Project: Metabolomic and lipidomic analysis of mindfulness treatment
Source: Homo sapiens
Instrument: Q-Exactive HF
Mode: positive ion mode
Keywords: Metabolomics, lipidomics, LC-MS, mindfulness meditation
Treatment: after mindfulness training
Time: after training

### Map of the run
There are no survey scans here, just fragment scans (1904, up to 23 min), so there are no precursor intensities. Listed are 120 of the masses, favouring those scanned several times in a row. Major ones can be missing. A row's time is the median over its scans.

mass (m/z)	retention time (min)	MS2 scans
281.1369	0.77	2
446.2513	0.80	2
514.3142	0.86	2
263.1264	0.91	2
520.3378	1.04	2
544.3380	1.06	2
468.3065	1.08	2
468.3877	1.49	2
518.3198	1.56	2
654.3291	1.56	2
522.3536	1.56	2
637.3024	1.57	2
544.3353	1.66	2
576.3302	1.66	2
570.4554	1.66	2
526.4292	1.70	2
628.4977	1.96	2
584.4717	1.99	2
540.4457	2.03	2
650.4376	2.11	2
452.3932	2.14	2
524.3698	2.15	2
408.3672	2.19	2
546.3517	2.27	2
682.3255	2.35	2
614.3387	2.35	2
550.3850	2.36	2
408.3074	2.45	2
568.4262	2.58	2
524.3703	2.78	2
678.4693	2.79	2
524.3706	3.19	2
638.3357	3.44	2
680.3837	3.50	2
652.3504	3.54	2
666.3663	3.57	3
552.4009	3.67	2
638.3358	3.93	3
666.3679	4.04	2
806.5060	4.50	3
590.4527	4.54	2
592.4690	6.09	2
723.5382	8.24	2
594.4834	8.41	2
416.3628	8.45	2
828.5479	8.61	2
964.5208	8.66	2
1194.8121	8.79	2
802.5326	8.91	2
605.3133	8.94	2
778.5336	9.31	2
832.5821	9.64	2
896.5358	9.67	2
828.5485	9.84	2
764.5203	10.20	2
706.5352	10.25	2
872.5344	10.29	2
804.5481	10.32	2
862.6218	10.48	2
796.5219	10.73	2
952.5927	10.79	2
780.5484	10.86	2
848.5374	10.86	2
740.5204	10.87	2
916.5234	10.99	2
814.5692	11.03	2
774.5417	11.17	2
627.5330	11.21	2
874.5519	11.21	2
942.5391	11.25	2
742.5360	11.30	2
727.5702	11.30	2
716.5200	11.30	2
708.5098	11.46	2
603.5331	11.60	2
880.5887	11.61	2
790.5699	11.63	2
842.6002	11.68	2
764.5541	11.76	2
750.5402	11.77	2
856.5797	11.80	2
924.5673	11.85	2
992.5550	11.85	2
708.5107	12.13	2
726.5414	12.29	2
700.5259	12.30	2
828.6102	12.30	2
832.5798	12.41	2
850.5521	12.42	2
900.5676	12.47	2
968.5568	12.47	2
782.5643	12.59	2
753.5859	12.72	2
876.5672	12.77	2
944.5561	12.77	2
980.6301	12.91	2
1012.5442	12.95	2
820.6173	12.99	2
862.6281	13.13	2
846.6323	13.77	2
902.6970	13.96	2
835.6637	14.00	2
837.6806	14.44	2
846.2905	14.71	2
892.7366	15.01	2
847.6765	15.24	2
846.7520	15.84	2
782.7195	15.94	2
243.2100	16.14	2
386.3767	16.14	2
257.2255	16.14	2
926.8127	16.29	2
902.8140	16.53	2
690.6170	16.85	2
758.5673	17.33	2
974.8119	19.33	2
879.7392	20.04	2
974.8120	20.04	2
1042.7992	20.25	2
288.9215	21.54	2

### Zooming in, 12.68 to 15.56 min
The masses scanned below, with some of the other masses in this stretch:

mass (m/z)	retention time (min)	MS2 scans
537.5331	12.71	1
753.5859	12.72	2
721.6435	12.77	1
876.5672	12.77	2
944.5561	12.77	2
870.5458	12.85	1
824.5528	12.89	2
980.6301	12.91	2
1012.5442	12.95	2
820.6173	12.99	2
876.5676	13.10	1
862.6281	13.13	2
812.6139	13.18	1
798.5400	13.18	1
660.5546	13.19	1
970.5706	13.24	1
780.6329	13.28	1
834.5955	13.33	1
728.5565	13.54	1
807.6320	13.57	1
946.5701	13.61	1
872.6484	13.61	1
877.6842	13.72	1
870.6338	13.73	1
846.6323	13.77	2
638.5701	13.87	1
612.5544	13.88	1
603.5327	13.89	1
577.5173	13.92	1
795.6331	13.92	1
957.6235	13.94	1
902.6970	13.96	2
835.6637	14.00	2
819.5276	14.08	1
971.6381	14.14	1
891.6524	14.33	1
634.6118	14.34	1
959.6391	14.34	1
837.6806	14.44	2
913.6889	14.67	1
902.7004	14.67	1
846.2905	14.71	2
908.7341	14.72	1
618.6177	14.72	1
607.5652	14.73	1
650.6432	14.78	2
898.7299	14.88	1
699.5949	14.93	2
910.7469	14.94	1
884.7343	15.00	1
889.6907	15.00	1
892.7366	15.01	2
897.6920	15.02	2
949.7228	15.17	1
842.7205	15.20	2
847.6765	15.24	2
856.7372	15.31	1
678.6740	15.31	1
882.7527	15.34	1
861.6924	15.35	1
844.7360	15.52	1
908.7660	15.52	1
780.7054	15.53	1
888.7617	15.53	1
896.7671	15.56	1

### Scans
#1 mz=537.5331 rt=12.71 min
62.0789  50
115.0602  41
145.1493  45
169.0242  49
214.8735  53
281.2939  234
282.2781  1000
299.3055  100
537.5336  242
Ion formula C34H69N2O2+; adduct and structure open. A better scan would help confirm this. Estimated probability 0.95.

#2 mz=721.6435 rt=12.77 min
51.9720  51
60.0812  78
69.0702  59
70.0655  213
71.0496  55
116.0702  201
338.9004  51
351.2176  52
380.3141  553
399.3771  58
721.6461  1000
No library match. No confident formula. By mass alone: 116.0702 C5H10NO2+, 71.0496 C4H7O+, 70.0655 C4H8N+, 69.0702 C5H9+, 60.0812 C3H10N+. Possible markers: 70.0655 (proline immonium).

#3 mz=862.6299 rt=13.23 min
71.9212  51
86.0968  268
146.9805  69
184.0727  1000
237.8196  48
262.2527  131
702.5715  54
Likely formula C50H88NO8P ([M+H]+, ion C50H89NO8P+). Estimated probability 0.89.

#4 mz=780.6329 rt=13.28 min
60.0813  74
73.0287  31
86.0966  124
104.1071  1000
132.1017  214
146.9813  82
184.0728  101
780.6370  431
Likely formula C46H86NO8 ([M]+, ion C46H86NO8+). Estimated probability 0.89.

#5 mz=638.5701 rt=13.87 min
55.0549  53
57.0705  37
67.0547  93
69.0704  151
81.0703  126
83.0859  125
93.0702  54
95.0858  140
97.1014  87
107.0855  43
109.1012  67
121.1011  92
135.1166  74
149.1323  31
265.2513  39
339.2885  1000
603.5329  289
Lipid: DG 18:1_18:1 (C39H72O5, [M+NH4]+).

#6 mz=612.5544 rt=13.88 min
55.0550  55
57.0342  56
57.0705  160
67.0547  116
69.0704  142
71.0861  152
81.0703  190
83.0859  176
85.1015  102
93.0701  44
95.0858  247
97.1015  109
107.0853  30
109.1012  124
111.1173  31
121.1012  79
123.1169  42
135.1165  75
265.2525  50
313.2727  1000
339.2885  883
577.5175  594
diacylglycerol; DG 16:0_18:1; C37H70O5; [M+NH4]+.

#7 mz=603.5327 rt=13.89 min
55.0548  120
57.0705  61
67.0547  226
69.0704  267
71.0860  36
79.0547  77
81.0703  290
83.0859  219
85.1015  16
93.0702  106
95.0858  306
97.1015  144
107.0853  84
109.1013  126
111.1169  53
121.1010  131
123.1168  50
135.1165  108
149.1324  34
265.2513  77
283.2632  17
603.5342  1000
Appears at about the same time as scan 5, and together they fit one molecule, C39H72O5, as [M+NH4]+ there and [M+H-H2O]+ here. So this ion is probably C39H71O4+.

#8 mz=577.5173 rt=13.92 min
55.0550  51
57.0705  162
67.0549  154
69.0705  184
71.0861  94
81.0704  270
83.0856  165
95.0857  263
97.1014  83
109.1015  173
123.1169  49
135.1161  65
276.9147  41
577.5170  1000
Elutes with scan 6, and the two masses fit one molecule, C37H70O5, as [M+NH4]+ there and [M+H-H2O]+ here. That would make the ion C37H69O4+.

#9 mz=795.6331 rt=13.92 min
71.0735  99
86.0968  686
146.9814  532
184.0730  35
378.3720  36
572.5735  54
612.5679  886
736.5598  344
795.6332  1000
Likely formula C44H89N2O6P ([M+Na]+, ion C44H89N2NaO6P+). Estimated probability 0.94.

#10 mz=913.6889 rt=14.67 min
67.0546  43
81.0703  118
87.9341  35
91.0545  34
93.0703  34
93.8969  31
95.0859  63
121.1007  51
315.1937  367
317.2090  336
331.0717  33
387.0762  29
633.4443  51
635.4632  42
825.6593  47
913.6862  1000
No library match. No confident formula. By mass alone: 121.1007 C9H13+, 95.0859 C7H11+, 91.0545 C7H7+, 81.0703 C6H9+, 67.0546 C5H7+.

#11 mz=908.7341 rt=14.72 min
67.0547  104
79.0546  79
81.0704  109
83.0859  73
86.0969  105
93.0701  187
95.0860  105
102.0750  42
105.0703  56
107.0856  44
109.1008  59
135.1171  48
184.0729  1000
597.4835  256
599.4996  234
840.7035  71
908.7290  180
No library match. No confident formula. By mass alone: 95.0860 C7H11+, 93.0701 C7H9+, 86.0969 C5H12N+, 81.0704 C6H9+, 67.0547 C5H7+.

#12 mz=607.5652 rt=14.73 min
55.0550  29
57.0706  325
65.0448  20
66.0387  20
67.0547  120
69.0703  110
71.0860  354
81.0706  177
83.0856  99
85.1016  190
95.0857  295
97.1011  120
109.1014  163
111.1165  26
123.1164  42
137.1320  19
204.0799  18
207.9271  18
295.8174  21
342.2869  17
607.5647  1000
Likely formula C39H76O5 ([M+H-H2O]+, ion C39H75O4+). Estimated probability 0.88.

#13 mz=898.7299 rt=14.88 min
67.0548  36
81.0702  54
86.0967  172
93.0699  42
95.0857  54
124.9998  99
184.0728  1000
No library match. No confident formula. By mass alone: 95.0857 C7H11+, 86.0967 C5H12N+, 81.0702 C6H9+.

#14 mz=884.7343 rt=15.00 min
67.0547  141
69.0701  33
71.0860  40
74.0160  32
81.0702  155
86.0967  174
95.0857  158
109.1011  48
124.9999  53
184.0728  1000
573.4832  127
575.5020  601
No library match. No confident formula. By mass alone: 95.0857 C7H11+, 86.0967 C5H12N+, 81.0702 C6H9+, 67.0547 C5H7+.

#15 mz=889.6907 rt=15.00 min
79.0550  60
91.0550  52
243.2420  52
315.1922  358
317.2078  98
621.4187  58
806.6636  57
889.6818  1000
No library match. No confident formula. By mass alone: 91.0550 C7H7+, 79.0550 C6H7+.

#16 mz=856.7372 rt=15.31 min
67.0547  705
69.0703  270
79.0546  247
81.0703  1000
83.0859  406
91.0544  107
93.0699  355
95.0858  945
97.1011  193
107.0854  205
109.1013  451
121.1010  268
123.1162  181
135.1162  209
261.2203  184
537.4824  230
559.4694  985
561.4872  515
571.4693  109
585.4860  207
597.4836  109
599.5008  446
Lipid: TG 51:5 (C54H94O6, [M+NH4]+).

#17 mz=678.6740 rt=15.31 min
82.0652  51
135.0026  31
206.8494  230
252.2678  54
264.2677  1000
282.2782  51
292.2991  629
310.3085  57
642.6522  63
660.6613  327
ceramide; Cer 44:1;O2; C44H87NO3; [M+H]+. Sum composition; the individual chains are not resolved.

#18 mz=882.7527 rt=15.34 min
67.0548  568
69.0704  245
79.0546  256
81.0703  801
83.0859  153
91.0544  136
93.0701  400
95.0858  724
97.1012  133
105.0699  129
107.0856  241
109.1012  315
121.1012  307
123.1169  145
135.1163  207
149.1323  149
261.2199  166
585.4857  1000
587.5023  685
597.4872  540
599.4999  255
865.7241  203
Level 3: TG 53:6 | C56H96O6 | [M+NH4]+. Only the total of carbons and double bonds is known.

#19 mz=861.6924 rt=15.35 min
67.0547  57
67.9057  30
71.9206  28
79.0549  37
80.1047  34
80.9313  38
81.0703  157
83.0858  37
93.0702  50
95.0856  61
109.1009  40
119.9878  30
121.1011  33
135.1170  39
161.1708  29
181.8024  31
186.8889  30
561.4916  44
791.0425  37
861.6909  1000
Appears at about the same time as scan 16, and the two masses fit one molecule, C54H94O6, as [M+NH4]+ there and [M+Na]+ here. That would make the ion C54H94NaO6+.

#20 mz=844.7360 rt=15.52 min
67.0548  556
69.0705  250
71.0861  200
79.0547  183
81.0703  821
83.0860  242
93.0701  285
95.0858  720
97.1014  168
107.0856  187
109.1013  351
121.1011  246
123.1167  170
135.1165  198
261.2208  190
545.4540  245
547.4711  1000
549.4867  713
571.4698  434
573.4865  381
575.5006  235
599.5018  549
[M+NH4]+ of TG 50:4, C53H94O6 (rule-based lipid annotation).

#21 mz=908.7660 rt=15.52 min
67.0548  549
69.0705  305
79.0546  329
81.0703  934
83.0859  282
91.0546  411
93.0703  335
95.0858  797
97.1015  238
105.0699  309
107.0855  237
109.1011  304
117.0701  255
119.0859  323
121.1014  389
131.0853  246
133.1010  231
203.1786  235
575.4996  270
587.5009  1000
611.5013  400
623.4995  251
Lipid: TG 55:7 (C58H98O6, [M+NH4]+).

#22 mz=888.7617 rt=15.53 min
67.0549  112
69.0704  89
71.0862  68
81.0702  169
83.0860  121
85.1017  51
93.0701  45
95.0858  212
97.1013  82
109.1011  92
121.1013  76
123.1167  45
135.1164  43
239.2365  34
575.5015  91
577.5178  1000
Likely formula C55H98O7 ([M+NH4]+, ion C55H102NO7+). Estimated probability 0.93. Likely class: Glycerolipids.

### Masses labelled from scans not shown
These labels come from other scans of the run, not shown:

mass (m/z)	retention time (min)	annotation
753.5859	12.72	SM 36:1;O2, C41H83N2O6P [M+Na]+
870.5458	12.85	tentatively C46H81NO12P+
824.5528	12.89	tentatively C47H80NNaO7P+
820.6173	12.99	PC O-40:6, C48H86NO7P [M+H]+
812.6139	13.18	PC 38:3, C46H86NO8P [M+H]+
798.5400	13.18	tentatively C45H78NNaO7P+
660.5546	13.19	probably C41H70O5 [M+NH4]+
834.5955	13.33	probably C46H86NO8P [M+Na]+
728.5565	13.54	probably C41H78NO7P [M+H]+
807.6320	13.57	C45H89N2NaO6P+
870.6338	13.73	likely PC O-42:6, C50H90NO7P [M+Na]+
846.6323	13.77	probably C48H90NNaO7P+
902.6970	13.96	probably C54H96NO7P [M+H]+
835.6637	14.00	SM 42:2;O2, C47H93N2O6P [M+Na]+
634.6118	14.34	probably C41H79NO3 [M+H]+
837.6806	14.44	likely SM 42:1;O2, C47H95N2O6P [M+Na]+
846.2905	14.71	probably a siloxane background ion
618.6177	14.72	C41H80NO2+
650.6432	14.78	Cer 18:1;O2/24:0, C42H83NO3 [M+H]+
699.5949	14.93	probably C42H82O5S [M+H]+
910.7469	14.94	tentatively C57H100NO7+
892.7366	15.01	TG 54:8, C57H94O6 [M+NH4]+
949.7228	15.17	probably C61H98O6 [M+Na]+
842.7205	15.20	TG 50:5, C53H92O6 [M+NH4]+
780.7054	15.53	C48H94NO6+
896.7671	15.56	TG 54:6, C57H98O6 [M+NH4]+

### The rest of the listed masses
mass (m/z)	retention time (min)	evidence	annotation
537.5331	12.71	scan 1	probably C34H69N2O2+
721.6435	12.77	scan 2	unknown
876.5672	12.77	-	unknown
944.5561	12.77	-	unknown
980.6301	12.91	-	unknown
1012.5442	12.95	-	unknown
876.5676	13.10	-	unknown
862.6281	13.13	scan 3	probably C50H88NO8P [M+H]+
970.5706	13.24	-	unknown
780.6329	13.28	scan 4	probably C46H86NO8 [M]+
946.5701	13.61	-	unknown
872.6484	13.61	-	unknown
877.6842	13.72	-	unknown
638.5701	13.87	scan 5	DG 18:1_18:1, C39H72O5 [M+NH4]+
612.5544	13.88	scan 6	DG 16:0_18:1, C37H70O5 [M+NH4]+
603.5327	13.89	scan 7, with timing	probably [M+H-H2O]+ of the molecule that gives 638.5701 (DG 18:1_18:1)
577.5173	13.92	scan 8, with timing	probably [M+H-H2O]+ of the molecule that gives 612.5544 (DG 16:0_18:1)
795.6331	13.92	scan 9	probably C44H89N2O6P [M+Na]+
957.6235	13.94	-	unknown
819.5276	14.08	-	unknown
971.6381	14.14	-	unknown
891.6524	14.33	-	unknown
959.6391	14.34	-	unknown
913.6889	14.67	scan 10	unknown
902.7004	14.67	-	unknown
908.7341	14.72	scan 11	unknown
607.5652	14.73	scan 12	probably C39H76O5 [M+H-H2O]+
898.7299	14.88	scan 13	unknown
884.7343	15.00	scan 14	unknown
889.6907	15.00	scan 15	unknown
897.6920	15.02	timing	probably [M+Na]+ of the molecule that gives 892.7366 (TG 54:8)
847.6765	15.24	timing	probably [M+Na]+ of the molecule that gives 842.7205 (TG 50:5)
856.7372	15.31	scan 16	TG 51:5, C54H94O6 [M+NH4]+
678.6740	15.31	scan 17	Cer 44:1;O2, C44H87NO3 [M+H]+
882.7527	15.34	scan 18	TG 53:6, C56H96O6 [M+NH4]+
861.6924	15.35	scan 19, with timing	probably [M+Na]+ of the molecule that gives 856.7372 (TG 51:5)
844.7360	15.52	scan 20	TG 50:4, C53H94O6 [M+NH4]+
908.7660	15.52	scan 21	TG 55:7, C58H98O6 [M+NH4]+
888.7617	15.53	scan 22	probably C55H98O7 [M+NH4]+

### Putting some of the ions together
- At 13.87 min, 2 masses probably come from one molecule, DG 18:1_18:1 (C39H72O5): 638.5701 [M+NH4]+ and 603.5327 [M+H-H2O]+.
- At 13.88 min, 2 masses probably come from one molecule, DG 16:0_18:1 (C37H70O5): 612.5544 [M+NH4]+ and 577.5173 [M+H-H2O]+.
- At 15.01 min, 2 masses probably come from one molecule, TG 54:8 (C57H94O6): 892.7366 [M+NH4]+ and 897.6920 [M+Na]+.
- At 15.20 min, 2 masses probably come from one molecule, TG 50:5 (C53H92O6): 842.7205 [M+NH4]+ and 847.6765 [M+Na]+.
- At 15.31 min, 2 masses probably come from one molecule, TG 51:5 (C54H94O6): 856.7372 [M+NH4]+ and 861.6924 [M+Na]+.